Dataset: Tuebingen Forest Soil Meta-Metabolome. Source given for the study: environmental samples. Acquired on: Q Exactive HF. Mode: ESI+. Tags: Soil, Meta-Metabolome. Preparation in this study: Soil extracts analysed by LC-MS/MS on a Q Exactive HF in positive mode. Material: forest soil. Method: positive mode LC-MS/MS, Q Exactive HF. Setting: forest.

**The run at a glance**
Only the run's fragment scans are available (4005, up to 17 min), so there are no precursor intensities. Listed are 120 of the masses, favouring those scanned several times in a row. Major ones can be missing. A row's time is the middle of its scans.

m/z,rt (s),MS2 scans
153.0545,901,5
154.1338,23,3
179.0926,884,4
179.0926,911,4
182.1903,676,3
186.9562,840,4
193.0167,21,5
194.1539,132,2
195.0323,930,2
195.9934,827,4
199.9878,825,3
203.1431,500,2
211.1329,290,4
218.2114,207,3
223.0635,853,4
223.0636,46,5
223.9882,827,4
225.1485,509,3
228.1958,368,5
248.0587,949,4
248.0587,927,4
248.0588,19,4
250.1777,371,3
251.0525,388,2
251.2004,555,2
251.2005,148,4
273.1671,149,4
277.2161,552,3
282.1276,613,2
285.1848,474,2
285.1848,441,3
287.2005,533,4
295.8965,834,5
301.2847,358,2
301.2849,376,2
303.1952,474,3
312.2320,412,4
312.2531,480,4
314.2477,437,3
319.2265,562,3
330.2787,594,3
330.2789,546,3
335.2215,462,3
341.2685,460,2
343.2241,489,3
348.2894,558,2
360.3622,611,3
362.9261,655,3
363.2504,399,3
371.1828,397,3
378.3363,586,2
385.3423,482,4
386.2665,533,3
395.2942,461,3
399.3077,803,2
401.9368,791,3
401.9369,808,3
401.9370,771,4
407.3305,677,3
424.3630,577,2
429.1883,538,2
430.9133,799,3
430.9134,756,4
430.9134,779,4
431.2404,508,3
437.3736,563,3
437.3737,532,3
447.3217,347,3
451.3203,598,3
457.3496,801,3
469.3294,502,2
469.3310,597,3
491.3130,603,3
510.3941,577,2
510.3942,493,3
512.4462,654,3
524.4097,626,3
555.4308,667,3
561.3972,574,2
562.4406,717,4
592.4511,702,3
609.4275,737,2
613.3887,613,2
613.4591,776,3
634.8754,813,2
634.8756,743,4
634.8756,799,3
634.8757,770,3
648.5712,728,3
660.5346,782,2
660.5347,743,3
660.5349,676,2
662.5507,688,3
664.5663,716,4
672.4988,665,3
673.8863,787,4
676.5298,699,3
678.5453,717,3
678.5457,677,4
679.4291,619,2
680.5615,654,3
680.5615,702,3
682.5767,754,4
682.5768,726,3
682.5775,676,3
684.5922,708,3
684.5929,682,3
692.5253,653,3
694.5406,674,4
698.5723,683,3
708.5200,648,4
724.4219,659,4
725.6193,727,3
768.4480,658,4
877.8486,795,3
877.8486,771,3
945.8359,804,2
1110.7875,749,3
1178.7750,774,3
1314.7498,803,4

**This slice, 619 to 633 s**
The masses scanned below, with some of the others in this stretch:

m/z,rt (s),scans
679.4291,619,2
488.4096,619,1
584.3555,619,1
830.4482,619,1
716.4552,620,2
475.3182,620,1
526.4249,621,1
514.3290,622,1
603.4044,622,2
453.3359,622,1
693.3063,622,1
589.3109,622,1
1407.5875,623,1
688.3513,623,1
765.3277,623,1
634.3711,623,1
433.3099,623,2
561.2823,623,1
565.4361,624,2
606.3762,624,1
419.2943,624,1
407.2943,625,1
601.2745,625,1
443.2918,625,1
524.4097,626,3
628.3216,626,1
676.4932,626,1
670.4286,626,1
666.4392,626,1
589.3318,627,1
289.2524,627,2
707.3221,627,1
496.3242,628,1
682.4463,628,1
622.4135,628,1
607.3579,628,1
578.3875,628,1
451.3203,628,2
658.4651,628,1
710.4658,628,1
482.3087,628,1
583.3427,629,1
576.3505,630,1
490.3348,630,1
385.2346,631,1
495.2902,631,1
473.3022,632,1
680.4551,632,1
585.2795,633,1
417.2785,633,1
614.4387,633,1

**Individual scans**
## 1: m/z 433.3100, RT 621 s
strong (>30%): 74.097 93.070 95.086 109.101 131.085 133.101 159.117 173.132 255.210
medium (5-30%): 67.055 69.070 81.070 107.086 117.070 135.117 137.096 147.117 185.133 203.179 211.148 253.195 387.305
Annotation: The ion is C30H41O2+. Confidence 1.00.
Assigned peaks: 67.055 = C5H7+; 69.070 = C5H9+; 81.070 = C6H9+; 93.070 = C7H9+; 95.086 = C7H11+; 107.086 = C8H11+; 109.101 = C8H13+; 117.070 = C9H9+; 131.085 = C10H11+; 137.096 = C9H13O+; 147.117 = C11H15+; 159.117 = C12H15+; 173.132 = C13H17+; 185.133 = C14H17+; 203.179 = C15H23+; 211.148 = C16H19+; 253.195 = C19H25+; 255.210 = C19H27+; 387.305 = C29H39+ (loss of CH2O2)

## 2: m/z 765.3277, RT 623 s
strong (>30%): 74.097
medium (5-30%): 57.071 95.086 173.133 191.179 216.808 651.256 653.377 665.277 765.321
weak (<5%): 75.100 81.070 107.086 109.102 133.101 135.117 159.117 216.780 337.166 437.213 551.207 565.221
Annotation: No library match. No confident formula. Small ions: 173.133 C13H17+, 95.086 C7H11+, 74.097 C4H12N+.

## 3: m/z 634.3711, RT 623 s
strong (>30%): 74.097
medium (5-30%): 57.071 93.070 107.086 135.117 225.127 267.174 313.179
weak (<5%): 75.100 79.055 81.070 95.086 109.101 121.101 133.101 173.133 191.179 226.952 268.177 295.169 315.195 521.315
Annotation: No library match. No confident formula. Small ions: 107.086 C8H11+, 93.070 C7H9+.

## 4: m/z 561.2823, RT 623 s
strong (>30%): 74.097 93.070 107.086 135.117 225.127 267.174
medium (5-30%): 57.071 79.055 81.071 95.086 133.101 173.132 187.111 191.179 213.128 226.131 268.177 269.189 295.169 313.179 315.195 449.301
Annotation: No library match. No confident formula. Small ions: 173.132 C13H17+, 107.086 C8H11+, 95.086 C7H11+, 93.070 C7H9+, 79.055 C6H7+, 74.097 C4H12N+.

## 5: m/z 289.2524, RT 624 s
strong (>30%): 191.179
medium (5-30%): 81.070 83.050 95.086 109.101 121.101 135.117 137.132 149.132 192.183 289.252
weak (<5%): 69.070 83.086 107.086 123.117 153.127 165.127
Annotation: The ion is C20H33O+. Confidence 1.00.
Assigned peaks: 81.070 = C6H9+; 83.050 = C5H7O+; 95.086 = C7H11+; 107.086 = C8H11+; 109.101 = C8H13+; 137.132 = C10H17+; 149.132 = C11H17+; 165.127 = C11H17O+; 191.179 = C14H23+ (loss of C6H10O); 289.252 = precursor

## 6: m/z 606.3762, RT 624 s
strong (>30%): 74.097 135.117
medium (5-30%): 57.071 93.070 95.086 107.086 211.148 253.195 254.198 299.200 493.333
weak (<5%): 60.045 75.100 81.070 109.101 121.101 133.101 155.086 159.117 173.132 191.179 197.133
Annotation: Tentative composition C35H53NNaO6+. Another ion of the same compound would help confirm this. Confidence 0.63.
Assigned peaks: 57.071 = C4H9+; 60.045 = C2H6NO+; 74.097 = C4H12N+; 81.070 = C6H9+; 93.070 = C7H9+; 95.086 = C7H11+; 107.086 = C8H11+; 109.101 = C8H13+; 155.086 = C12H11+; 159.117 = C12H15+; 173.132 = C13H17+; 191.179 = C14H23+; 197.133 = C15H17+; 211.148 = C16H19+; 253.195 = C19H25+; 299.200 = C20H27O2+; 493.333 = C32H45O4+

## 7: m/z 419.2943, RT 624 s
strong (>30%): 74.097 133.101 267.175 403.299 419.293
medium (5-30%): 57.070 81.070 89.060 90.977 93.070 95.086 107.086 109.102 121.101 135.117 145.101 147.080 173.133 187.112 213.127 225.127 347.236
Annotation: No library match. No confident formula. Small ions: 173.133 C13H17+, 145.101 C11H13+, 107.086 C8H11+, 95.086 C7H11+, 93.070 C7H9+, 89.060 C4H9O2+, 74.097 C4H12N+.

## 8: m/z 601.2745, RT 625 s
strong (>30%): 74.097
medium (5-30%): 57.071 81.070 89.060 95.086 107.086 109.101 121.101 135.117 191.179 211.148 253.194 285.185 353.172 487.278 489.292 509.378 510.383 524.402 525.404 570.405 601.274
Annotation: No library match. No confident formula. Small ions: 109.101 C8H13+, 107.086 C8H11+, 95.086 C7H11+, 89.060 C4H9O2+, 81.070 C6H9+.

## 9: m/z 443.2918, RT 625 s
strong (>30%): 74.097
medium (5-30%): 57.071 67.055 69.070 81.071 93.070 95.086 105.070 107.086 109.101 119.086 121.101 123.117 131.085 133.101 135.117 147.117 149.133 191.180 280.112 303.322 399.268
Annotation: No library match. No confident formula. Small ions: 149.133 C11H17+, 147.117 C11H15+, 131.085 C10H11+, 123.117 C9H15+, 119.086 C9H11+, 109.101 C8H13+, 107.086 C8H11+, 105.070 C8H9+, 95.086 C7H11+, 93.070 C7H9+, 69.070 C5H9+.

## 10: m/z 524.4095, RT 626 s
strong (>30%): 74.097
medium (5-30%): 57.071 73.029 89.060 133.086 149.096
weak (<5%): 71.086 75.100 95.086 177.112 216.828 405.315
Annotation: Tentative composition C34H54NO3+. Confidence 0.86.
Assigned peaks: 57.071 = C4H9+; 73.029 = C3H5O2+; 149.096 = C10H13O+

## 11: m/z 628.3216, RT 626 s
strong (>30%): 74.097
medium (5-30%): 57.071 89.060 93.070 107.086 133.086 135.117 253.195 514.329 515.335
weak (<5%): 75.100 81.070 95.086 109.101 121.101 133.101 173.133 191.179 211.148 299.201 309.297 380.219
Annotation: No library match. No confident formula. Small ions: 107.086 C8H11+, 93.070 C7H9+, 89.060 C4H9O2+, 74.097 C4H12N+.

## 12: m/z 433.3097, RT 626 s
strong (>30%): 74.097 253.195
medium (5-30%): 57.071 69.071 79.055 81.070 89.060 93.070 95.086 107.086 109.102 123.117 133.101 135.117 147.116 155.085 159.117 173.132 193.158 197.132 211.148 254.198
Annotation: The ion is C30H41O2+. Confidence 0.99. Class: Prenol lipids.
Assigned peaks: 57.071 = C4H9+; 69.071 = C5H9+; 79.055 = C6H7+; 81.070 = C6H9+; 93.070 = C7H9+; 95.086 = C7H11+; 107.086 = C8H11+; 109.102 = C8H13+; 123.117 = C9H15+; 147.116 = C11H15+; 155.085 = C12H11+; 159.117 = C12H15+; 173.132 = C13H17+; 193.158 = C13H21O+; 197.132 = C15H17+; 211.148 = C16H19+; 253.195 = C19H25+

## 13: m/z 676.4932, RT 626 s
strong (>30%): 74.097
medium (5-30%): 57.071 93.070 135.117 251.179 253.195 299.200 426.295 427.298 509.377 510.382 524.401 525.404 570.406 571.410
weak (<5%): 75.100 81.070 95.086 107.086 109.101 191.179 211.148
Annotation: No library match. No confident formula. Small ions: 93.070 C7H9+, 74.097 C4H12N+.

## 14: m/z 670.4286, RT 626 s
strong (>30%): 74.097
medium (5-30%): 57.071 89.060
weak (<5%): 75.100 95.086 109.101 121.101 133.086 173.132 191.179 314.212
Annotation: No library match. Formula candidates: C32H65NO11P+ 0.63. If right, neutral C32H64NO11P, [M+H]+. Under C32H65NO11P+: assigned product ions: 89.060 C4H9O2+, 74.097 C4H12N+, 57.071 C4H9+.

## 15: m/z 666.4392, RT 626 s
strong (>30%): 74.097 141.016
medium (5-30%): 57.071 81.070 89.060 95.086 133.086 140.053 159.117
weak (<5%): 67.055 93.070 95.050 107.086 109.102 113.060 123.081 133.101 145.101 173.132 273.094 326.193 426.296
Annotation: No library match. No confident formula. Small ions: 159.117 C12H15+, 95.086 C7H11+, 89.060 C4H9O2+, 81.070 C6H9+, 74.097 C4H12N+.

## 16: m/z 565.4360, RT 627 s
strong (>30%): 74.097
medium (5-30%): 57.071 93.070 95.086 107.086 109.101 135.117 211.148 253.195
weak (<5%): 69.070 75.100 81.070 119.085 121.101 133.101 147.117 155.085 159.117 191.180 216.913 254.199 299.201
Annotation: Tentative composition C36H57N2O3+. Another ion of the same compound would help confirm this. Confidence 0.83.
Assigned peaks: 57.071 = C4H9+; 74.097 = C4H12N+; 81.070 = C6H9+; 93.070 = C7H9+; 95.086 = C7H11+; 107.086 = C8H11+; 109.101 = C8H13+; 211.148 = C16H19+; 253.195 = C19H25+

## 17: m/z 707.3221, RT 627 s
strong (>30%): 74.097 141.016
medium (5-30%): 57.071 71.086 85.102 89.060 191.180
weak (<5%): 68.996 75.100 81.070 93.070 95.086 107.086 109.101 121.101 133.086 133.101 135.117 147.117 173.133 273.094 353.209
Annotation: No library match. No confident formula. Small ions: 89.060 C4H9O2+, 85.102 C6H13+, 74.097 C4H12N+, 71.086 C5H11+.

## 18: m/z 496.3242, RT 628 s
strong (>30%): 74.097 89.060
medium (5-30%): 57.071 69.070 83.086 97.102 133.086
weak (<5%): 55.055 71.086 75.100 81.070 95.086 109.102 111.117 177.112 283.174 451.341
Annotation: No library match. Formula candidates: C25H47NNaO7+ 0.11. Small ions: 97.102 C7H13+, 89.060 C4H9O2+, 83.086 C6H11+, 74.097 C4H12N+.

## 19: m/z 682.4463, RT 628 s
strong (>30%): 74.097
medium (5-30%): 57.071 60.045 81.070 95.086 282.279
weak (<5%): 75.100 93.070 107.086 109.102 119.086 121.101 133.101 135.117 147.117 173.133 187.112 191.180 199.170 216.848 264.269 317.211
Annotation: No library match. Formula candidates: C44H60NO5+ 0.36. Small ions: 95.086 C7H11+, 74.097 C4H12N+.

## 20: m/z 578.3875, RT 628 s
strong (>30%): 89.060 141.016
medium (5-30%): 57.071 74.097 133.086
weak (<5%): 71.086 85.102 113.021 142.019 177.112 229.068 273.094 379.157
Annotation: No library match. Formula candidates: C27H57NNaO10+ 0.49. Small ions: 89.060 C4H9O2+.

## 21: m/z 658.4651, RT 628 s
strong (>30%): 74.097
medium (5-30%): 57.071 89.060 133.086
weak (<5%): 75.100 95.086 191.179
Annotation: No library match. No confident formula. Small ions: 89.060 C4H9O2+.

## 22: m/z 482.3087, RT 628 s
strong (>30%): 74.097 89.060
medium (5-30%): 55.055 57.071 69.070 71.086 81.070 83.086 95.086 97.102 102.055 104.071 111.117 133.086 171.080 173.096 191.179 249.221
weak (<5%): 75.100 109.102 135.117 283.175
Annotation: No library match. Formula candidates: C24H45NNaO7+ 0.10. Small ions: 111.117 C8H15+, 104.071 C4H10NO2+, 102.055 C4H8NO2+, 97.102 C7H13+, 95.086 C7H11+, 89.060 C4H9O2+, 83.086 C6H11+, 81.070 C6H9+, 74.097 C4H12N+, 71.086 C5H11+.

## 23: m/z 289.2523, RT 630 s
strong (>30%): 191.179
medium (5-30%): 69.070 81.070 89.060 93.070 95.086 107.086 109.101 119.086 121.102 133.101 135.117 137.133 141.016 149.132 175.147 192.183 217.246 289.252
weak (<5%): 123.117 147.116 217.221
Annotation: The ion is C20H33O+. Confidence 1.00.
Assigned peaks: 69.070 = C5H9+; 81.070 = C6H9+; 93.070 = C7H9+; 95.086 = C7H11+; 107.086 = C8H11+; 109.101 = C8H13+; 119.086 = C9H11+; 123.117 = C9H15+; 137.133 = C10H17+; 147.116 = C11H15+; 149.132 = C11H17+; 175.147 = C13H19+; 191.179 = C14H23+ (loss of C6H10O); 289.252 = precursor

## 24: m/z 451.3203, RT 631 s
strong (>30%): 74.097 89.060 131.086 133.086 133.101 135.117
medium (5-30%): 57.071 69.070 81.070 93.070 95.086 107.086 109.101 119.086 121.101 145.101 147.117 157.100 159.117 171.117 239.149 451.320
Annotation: Tentative composition C30H43O3+. Confidence 0.86.
Assigned peaks: 57.071 = C4H9+; 69.070 = C5H9+; 81.070 = C6H9+; 93.070 = C7H9+; 95.086 = C7H11+; 107.086 = C8H11+; 109.101 = C8H13+; 119.086 = C9H11+; 131.086 = C10H11+; 145.101 = C11H13+; 147.117 = C11H15+; 157.100 = C12H13+; 159.117 = C12H15+; 171.117 = C13H15+; 451.320 = precursor

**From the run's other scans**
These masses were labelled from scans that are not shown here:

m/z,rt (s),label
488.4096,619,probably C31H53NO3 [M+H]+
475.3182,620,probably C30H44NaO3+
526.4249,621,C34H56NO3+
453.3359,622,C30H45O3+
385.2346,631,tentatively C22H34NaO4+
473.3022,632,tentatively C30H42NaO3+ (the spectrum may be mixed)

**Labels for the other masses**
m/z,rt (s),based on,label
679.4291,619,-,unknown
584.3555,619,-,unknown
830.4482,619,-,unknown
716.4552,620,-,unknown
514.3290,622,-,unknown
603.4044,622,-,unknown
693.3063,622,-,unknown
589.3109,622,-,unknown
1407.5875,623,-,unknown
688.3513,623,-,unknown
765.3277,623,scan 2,unknown
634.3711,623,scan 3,unknown
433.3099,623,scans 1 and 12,C30H41O2+
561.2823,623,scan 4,unknown
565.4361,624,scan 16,tentatively C36H57N2O3+
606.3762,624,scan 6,tentatively C35H53NNaO6+
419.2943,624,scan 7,unknown
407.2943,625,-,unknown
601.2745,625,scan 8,unknown
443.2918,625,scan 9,unknown
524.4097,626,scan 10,tentatively C34H54NO3+
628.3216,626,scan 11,unknown
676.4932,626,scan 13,unknown
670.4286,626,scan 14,unknown
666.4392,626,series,"likely a PEG-type polymer or detergent, one of a series with steps of C2H4O"
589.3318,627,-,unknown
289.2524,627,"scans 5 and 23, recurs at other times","C20H33O+ (perhaps background, or a peak's tail)"
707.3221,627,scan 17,unknown
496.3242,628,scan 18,unknown
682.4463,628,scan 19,unknown
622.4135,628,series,"likely a PEG-type polymer or detergent, one of a series with steps of C2H4O"
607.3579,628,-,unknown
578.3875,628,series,"likely a PEG-type polymer or detergent, one of a series with steps of C2H4O"
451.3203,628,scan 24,tentatively C30H43O3+
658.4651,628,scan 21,unknown
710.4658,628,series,"likely a PEG-type polymer or detergent, one of a series with steps of C2H4O"
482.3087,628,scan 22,unknown
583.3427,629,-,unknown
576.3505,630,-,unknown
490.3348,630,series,"likely a PEG-type polymer or detergent, one of a series with steps of C2H4O"
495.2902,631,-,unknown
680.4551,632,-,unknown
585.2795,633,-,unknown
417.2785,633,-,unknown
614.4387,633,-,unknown